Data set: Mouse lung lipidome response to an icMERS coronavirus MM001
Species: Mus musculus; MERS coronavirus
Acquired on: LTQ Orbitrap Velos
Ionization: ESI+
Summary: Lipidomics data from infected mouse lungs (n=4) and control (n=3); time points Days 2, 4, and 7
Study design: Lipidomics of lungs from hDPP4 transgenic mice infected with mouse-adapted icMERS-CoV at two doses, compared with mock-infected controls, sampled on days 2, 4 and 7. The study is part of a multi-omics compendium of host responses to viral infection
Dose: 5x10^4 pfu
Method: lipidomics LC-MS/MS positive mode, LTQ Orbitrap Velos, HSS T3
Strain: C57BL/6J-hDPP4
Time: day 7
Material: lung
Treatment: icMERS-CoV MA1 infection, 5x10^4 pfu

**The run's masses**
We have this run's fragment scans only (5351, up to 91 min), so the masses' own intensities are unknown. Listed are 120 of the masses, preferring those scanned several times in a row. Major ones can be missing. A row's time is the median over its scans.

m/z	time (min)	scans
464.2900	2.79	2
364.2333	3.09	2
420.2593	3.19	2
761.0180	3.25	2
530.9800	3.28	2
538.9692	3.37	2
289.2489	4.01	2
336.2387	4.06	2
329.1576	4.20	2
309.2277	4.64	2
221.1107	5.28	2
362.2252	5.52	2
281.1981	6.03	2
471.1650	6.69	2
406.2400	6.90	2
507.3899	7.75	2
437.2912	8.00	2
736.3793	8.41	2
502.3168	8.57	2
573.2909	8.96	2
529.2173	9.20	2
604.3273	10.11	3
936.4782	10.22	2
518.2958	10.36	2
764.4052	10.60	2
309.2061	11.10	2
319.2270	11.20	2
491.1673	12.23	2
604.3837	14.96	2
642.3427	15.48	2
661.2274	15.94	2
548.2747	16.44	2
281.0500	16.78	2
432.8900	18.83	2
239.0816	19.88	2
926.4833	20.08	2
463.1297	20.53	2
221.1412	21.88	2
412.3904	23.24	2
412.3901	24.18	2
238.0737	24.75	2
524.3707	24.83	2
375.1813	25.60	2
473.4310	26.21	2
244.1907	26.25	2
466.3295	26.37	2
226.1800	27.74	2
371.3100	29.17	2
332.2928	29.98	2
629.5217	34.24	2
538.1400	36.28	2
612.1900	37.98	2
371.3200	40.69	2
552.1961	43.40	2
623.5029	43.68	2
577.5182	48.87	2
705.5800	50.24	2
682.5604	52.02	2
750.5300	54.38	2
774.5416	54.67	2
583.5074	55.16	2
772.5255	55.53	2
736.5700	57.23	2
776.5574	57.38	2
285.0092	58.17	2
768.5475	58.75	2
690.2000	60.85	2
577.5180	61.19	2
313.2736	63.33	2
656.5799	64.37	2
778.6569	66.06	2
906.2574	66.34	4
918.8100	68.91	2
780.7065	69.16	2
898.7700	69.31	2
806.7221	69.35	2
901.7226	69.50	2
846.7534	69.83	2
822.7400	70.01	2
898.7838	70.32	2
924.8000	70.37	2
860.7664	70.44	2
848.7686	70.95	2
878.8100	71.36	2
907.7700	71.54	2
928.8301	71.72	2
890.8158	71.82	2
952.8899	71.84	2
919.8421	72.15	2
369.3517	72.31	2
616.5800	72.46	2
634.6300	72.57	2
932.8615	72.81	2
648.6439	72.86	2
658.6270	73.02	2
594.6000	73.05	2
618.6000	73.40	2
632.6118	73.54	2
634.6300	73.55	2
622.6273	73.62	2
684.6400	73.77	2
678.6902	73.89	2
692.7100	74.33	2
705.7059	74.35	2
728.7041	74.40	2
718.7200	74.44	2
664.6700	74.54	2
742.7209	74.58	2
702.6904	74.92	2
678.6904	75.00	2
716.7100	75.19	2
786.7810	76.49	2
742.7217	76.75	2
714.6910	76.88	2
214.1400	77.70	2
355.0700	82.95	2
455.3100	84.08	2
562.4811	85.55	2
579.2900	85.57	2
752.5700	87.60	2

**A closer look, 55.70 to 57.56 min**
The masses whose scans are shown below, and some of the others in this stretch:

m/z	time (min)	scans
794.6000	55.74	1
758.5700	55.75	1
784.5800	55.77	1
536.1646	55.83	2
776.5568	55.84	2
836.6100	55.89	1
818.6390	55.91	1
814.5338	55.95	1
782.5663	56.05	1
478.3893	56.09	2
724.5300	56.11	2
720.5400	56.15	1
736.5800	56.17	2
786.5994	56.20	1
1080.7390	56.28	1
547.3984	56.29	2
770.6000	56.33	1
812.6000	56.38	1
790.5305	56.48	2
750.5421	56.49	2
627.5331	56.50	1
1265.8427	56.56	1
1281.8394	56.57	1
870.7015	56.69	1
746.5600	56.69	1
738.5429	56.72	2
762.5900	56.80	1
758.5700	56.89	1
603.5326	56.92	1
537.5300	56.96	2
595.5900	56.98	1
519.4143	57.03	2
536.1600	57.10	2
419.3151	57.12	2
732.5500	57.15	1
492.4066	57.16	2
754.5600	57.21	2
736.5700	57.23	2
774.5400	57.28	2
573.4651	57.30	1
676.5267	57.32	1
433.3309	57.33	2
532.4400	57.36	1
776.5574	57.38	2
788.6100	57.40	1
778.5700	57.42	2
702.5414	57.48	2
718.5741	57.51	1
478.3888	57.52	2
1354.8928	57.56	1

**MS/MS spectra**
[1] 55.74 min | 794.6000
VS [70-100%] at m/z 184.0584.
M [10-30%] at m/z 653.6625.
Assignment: Tentative composition C46H85NO7P+.

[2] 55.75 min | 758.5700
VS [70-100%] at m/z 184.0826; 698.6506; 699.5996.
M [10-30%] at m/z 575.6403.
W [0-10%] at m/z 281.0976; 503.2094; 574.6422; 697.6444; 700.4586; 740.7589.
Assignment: Tentative composition C42H81NO8P+.

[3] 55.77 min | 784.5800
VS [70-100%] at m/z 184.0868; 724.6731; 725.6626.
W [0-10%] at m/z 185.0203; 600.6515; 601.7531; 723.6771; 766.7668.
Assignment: Tentative composition C42H84NNaO8P+. This ion alone may not settle the call. Some main peaks are unassigned, so the spectrum may be mixed.

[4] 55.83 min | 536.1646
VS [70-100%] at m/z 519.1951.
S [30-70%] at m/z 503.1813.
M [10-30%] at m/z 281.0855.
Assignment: Likely siloxane background ion. A better scan would help confirm this.

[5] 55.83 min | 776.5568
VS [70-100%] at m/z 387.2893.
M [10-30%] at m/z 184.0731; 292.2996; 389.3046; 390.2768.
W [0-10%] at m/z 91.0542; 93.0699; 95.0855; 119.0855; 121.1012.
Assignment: Ion formula C45H79NO7P+; adduct and structure open.
Peaks:
- 91.0542: C7H7+
- 93.0699: C7H9+
- 95.0855: C7H11+
- 119.0855: C9H11+
- 121.1012: C9H13+
- 184.0731: C5H15NO4P+
- 292.2996: C20H38N+
- 387.2893: C25H39O3+
- 389.3046: C25H41O3+

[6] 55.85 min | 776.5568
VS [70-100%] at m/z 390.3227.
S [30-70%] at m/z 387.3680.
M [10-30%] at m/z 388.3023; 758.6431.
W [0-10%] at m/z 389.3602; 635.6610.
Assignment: Tentative composition C45H79NO7P+.

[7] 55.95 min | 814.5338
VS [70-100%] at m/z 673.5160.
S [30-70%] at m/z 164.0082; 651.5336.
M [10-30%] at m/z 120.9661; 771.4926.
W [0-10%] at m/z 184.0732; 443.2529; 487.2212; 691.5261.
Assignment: Tentative composition C45H78NNaO8P+. Class: Glycerophospholipids.
Peaks:
- 164.0082: C2H8NNaO4P+
- 487.2212: C25H37NaO6P+
- 673.5160: C43H70NaO4+
- 771.4926: C43H73NaO8P+ (loss of C2H5N)

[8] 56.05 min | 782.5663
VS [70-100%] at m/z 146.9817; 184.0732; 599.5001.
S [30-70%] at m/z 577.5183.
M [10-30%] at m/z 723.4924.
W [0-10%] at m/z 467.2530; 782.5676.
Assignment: [M+Na]+ of PC 34:1, C42H82NO8P.
Peaks:
- 146.9817: C2H5NaO4P+
- 467.2530: C23H41NaO6P+
- 723.4924: C39H73NaO8P+ (loss of C3H9N)
- 782.5676: C42H82NNaO8P+ precursor

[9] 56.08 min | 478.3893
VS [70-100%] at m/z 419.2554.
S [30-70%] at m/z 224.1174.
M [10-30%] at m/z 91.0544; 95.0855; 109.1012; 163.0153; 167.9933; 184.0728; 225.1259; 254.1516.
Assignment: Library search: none. No formula scored well. Fragments with one fitting formula: 109.1012 C8H13+, 95.0855 C7H11+, 91.0544 C7H7+.

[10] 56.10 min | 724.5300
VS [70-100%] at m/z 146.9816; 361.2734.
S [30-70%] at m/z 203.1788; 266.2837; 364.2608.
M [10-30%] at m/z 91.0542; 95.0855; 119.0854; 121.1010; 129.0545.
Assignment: Ion formula C41H75NO7P+; adduct and structure open.
Peaks:
- 91.0542: C7H7+
- 95.0855: C7H11+
- 119.0854: C9H11+
- 121.1010: C9H13+
- 129.0545: C6H9O3+
- 203.1788: C15H23+
- 266.2837: C18H36N+
- 361.2734: C23H37O3+
- 364.2608: C18H39NO4P+

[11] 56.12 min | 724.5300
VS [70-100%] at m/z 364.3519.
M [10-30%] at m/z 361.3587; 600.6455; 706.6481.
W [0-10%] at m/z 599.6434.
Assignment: Ion formula C41H75NO7P+; adduct and structure open. A better scan would help confirm this. Some main peaks are unassigned, so the spectrum may be mixed.

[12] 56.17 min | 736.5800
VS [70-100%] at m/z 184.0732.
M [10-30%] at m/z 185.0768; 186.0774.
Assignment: A weak lead: PC O-32:0;O, C40H82NO8P, [M+H]+.
Peaks:
- 184.0732: C5H15NO4P+

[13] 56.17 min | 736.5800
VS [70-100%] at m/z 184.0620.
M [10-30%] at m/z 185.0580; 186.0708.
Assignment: Tentative composition C40H83NO8P+. A better scan would help confirm this.

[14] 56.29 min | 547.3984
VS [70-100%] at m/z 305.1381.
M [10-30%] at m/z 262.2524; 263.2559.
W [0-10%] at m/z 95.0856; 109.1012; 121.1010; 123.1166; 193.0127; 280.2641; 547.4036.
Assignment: Tentatively trioctyl benzene-1,2,4-tricarboxylate, CCCCCCCCOC(=O)c1ccc(C(=O)OCCCCCCCC)c(C(=O)OCCCCCCCC)c1 or a related isomer (C33H54O6, [M+H]+).
Peaks:
- 95.0856: C7H11+
- 109.1012: C8H13+
- 193.0127: C9H5O5+
- 305.1381: C17H21O5+
- 547.4036: C33H55O6+ precursor
Chance of each structure for C33H54O6 [M+H]+:
- trioctyl benzene-1,2,4-tricarboxylate, CCCCCCCCOC(=O)c1ccc(C(=O)OCCCCCCCC)c(C(=O)OCCCCCCCC)c1 18%
- Tris(2-ethylhexyl)trimellitate, CCCCC(CC)COC(=O)c1ccc(C(=O)OCC(CC)CCCC)c(C(=O)OCC(CC)CCCC)c1 13%
- tris(6-methylheptyl) benzene-1,2,4-tricarboxylate, CC(C)CCCCCOC(=O)c1ccc(C(=O)OCCCCCC(C)C)c(C(=O)OCCCCCC(C)C)c1 5%
- none of these 64%

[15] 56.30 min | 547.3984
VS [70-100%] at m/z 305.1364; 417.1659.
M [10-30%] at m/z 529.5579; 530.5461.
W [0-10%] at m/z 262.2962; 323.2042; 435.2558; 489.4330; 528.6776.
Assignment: Tentative composition C33H55O6+.

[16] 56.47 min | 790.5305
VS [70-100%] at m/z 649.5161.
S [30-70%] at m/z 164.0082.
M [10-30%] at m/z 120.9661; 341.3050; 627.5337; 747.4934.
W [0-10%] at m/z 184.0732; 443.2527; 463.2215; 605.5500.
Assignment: Tentative composition C43H78NNaO8P+.
Peaks:
- 164.0082: C2H8NNaO4P+
- 341.3050: C21H41O3+
- 463.2215: C23H37NaO6P+
- 649.5161: C41H70NaO4+
- 747.4934: C41H73NaO8P+ (loss of C2H5N)

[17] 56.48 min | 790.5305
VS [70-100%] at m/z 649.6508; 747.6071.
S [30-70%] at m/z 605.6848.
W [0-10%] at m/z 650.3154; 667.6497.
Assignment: Tentative composition C43H78NNaO8P+. A better scan would help confirm this. Some main peaks are unassigned, so the spectrum may be mixed.

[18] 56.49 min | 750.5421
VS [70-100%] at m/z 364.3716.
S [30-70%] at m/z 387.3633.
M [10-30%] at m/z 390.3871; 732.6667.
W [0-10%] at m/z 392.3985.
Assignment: Likely the lipid PE 38:4 (C43H78NO8P, [M+H-H2O]+).
Peaks:
- 387.3633: C27H47O+

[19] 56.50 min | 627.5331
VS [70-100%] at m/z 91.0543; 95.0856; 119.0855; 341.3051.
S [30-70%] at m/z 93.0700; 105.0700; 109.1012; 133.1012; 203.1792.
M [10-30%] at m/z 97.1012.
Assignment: Ion C41H71O4+, likely [M+H-H2O]+ of C41H72O5; structure open.
Peaks:
- 91.0543: C7H7+
- 93.0700: C7H9+
- 95.0856: C7H11+
- 97.1012: C7H13+
- 105.0700: C8H9+
- 109.1012: C8H13+
- 119.0855: C9H11+
- 133.1012: C10H13+
- 203.1792: C15H23+
- 341.3051: C21H41O3+

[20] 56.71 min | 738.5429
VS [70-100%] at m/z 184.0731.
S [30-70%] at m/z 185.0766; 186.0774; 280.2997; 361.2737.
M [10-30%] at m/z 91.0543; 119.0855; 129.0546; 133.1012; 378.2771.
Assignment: Level 3: PC O-34:5 | C42H76NO7P | [M+H]+.
Peaks:
- 91.0543: C7H7+
- 119.0855: C9H11+
- 129.0546: C6H9O3+
- 133.1012: C10H13+
- 184.0731: C5H15NO4P+
- 280.2997: C19H38N+
- 361.2737: C23H37O3+

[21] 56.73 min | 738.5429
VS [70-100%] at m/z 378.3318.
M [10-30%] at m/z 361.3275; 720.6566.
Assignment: Ion formula C42H77NO7P+; adduct and structure open. A better scan would help confirm this.

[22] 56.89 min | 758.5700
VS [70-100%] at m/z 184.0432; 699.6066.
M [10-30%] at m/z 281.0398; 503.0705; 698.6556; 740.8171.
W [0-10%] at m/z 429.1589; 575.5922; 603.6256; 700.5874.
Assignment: Tentative composition C42H81NO8P+.

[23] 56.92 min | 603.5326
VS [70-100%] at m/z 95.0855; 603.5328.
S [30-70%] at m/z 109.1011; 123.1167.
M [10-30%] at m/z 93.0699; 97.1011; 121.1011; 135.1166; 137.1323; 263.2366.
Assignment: Ion C39H71O4+, likely [M+H-H2O]+ of C39H72O5; structure open.
Peaks:
- 93.0699: C7H9+
- 95.0855: C7H11+
- 97.1011: C7H13+
- 109.1011: C8H13+
- 121.1011: C9H13+
- 123.1167: C9H15+
- 135.1166: C10H15+
- 137.1323: C10H17+
- 263.2366: C18H31O+
- 603.5328: C39H71O4+ precursor

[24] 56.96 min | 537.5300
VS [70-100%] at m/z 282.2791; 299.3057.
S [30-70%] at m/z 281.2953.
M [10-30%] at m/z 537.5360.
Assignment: [M+H]+ of C34H68N2O2; probably N-[2-(hexadecanoylamino)ethyl]hexadecanamide, CCCCCCCCCCCCCCCC(=O)NCCNC(=O)CCCCCCCCCCCCCCC or a near isomer.
Peaks:
- 281.2953: C18H37N2+
- 282.2791: C18H36NO+
- 299.3057: C18H39N2O+
- 537.5360: C34H69N2O2+ precursor

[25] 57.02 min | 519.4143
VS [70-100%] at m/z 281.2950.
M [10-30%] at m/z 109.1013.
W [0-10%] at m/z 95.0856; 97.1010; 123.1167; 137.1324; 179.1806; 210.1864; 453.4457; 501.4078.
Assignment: Tentative composition C31H55N2O4+.
Peaks:
- 95.0856: C7H11+
- 97.1010: C7H13+
- 109.1013: C8H13+
- 123.1167: C9H15+
- 281.2950: C18H37N2+
- 501.4078: C31H53N2O3+ (loss of H2O)

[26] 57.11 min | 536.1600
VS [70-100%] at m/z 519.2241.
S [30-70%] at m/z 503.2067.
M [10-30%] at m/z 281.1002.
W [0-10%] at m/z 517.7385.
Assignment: Likely siloxane background ion. A better scan would help confirm this.

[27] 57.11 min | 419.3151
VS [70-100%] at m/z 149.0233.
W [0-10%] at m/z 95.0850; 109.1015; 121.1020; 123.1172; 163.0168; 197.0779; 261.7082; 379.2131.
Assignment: Tentatively Diisononyl phthalate, CC(C)CCCCCCOC(=O)c1ccccc1C(=O)OCCCCCCC(C)C or a related isomer (C26H42O4, [M+H]+).
Peaks:
- 95.0850: C7H11+
- 109.1015: C8H13+
- 123.1172: C9H15+
- 149.0233: C8H5O3+

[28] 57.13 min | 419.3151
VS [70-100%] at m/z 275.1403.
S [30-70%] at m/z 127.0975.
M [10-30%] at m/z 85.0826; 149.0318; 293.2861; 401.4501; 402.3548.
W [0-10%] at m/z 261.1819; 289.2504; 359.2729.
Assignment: Tentative composition C26H43O4+. Some main peaks are unassigned, so the spectrum may be mixed.

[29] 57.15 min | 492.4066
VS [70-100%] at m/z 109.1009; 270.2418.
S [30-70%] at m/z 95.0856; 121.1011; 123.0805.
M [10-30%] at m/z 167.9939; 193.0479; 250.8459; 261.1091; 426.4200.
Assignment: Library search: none. Tentative formulas, best first: C30H54NO4+, score 0.12. Fragments with one fitting formula: 121.1011 C9H13+, 109.1009 C8H13+, 95.0856 C7H11+.

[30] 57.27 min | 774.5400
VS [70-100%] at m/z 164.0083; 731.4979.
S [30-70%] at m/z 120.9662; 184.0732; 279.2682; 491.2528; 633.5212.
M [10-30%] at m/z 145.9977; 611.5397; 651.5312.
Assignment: Formula only (level 4): ion C45H77NO7P+; adduct uncertain.
Peaks:
- 184.0732: C5H15NO4P+
- 279.2682: C19H35O+
- 491.2528: C27H40O6P+
- 611.5397: C41H71O3+
- 651.5312: C43H71O4+
- 731.4979: C43H72O7P+ (loss of C2H5N)

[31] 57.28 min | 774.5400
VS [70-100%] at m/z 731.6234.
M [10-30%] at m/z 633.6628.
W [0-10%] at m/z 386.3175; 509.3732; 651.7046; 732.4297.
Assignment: Tentative composition C40H82KNO8P+. This ion alone may not settle the call. Some main peaks are unassigned, so the spectrum may be mixed.

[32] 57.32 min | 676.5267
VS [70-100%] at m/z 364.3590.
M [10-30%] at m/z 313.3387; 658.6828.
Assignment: Tentative composition C37H75NO7P+.
Peaks:
- 364.3590: C24H46NO+

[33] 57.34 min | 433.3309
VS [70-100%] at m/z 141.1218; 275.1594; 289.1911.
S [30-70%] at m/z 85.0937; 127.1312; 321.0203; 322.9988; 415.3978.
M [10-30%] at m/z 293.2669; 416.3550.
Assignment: Tentative composition C27H45O4+. Some main peaks are unassigned, so the spectrum may be mixed.

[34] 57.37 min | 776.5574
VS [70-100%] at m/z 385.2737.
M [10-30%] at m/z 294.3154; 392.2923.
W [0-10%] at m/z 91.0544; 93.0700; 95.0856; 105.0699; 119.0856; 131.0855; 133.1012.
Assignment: Ion formula C45H79NO7P+; adduct and structure open.
Peaks:
- 91.0544: C7H7+
- 93.0700: C7H9+
- 95.0856: C7H11+
- 105.0699: C8H9+
- 119.0856: C9H11+
- 131.0855: C10H11+
- 133.1012: C10H13+
- 294.3154: C20H40N+

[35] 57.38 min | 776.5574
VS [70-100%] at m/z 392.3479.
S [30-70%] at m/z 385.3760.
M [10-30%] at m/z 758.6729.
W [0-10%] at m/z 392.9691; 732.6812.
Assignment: Ion formula C45H79NO7P+; adduct and structure open. A better scan would help confirm this.

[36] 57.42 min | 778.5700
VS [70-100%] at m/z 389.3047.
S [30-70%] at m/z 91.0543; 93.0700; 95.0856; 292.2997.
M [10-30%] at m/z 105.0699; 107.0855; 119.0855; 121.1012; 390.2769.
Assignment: Ion formula C45H81NO7P+; adduct and structure open.
Peaks:
- 91.0543: C7H7+
- 93.0700: C7H9+
- 95.0856: C7H11+
- 105.0699: C8H9+
- 107.0855: C8H11+
- 119.0855: C9H11+
- 121.1012: C9H13+
- 292.2997: C20H38N+
- 389.3047: C25H41O3+

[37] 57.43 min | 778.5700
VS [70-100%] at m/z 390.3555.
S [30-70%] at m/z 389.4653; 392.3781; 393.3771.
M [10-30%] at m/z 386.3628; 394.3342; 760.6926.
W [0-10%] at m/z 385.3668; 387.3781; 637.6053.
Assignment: Ion formula C45H81NO7P+; adduct and structure open. A better scan would help confirm this. Some main peaks are unassigned, so the spectrum may be mixed.

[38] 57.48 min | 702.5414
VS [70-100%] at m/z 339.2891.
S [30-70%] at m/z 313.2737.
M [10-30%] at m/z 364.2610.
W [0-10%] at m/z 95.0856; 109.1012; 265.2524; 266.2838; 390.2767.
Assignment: Ion formula C39H77NO7P+; adduct and structure open.
Peaks:
- 95.0856: C7H11+
- 266.2838: C18H36N+
- 313.2737: C19H37O3+
- 339.2891: C21H39O3+
- 364.2610: C18H39NO4P+
- 390.2767: C20H41NO4P+

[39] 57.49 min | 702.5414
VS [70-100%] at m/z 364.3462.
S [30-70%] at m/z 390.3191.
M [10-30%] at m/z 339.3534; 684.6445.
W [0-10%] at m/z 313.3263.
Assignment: Ion formula C39H77NO7P+; adduct and structure open. A better scan would help confirm this. Some main peaks are unassigned, so the spectrum may be mixed.

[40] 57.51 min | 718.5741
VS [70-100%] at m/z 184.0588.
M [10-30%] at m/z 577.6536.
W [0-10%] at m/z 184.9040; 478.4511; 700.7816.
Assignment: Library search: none. Tentative formulas, best first: C40H81NO7P+, score 0.18.

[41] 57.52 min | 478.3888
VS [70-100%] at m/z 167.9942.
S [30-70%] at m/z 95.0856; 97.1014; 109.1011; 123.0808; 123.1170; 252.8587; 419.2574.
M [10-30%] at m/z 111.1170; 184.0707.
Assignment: Tentative composition C29H52NO4+.

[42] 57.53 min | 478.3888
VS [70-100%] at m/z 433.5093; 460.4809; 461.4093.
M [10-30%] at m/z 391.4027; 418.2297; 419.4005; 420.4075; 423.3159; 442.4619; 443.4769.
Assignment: Tentative composition C29H52NO4+. A better scan would help confirm this.

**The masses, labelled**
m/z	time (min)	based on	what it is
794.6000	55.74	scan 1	tentatively C46H85NO7P+
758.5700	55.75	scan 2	tentatively C42H81NO8P+
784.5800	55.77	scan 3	tentatively C42H84NNaO8P+ (the spectrum may be mixed)
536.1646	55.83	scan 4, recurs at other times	probably a siloxane background ion (perhaps background, or a peak's tail)
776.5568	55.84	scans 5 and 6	C45H79NO7P+
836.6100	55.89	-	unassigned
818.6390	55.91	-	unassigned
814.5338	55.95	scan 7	tentatively C45H78NNaO8P+
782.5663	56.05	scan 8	PC 34:1, C42H82NO8P [M+Na]+
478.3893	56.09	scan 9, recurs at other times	unassigned (perhaps background, or a peak's tail)
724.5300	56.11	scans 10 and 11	C41H75NO7P+
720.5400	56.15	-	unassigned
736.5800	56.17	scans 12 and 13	tentatively PC O-32:0;O, C40H82NO8P [M+H]+
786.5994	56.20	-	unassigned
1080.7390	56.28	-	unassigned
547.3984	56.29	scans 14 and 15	tentatively trioctyl benzene-1,2,4-tricarboxylate or an isomer, C33H54O6 [M+H]+, usually a lab contaminant
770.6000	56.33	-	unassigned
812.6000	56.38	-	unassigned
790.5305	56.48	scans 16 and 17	tentatively C43H78NNaO8P+
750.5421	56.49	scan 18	likely PE 38:4, C43H78NO8P [M+H-H2O]+
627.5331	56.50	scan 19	probably C41H72O5 [M+H-H2O]+
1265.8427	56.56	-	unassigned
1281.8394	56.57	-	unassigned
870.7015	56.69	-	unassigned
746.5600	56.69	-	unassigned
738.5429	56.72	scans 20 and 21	PC O-34:5, C42H76NO7P [M+H]+
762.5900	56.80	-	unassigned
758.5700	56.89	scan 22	tentatively C42H81NO8P+
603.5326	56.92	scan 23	probably C39H72O5 [M+H-H2O]+
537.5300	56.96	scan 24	likely N-[2-(hexadecanoylamino)ethyl]hexadecanamide or an isomer, C34H68N2O2 [M+H]+, usually a lab contaminant
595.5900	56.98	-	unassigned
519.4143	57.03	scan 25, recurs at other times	tentatively C31H55N2O4+ (perhaps background, or a peak's tail)
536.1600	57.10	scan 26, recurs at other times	probably a siloxane background ion (perhaps background, or a peak's tail)
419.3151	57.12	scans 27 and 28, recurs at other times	tentatively Diisononyl phthalate or an isomer, C26H42O4 [M+H]+, usually a lab contaminant (perhaps background, or a peak's tail)
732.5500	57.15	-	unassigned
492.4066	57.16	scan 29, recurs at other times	unassigned (perhaps background, or a peak's tail)
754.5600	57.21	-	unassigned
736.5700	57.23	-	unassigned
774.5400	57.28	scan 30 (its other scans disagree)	C45H77NO7P+
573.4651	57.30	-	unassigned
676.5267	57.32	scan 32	tentatively C37H75NO7P+
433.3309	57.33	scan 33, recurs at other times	tentatively C27H45O4+ (the spectrum may be mixed) (perhaps background, or a peak's tail)
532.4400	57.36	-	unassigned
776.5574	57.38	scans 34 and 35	C45H79NO7P+
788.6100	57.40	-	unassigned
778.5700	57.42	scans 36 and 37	C45H81NO7P+
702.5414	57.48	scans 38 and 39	C39H77NO7P+
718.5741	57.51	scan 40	unassigned
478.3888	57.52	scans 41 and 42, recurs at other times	tentatively C29H52NO4+ (perhaps background, or a peak's tail)
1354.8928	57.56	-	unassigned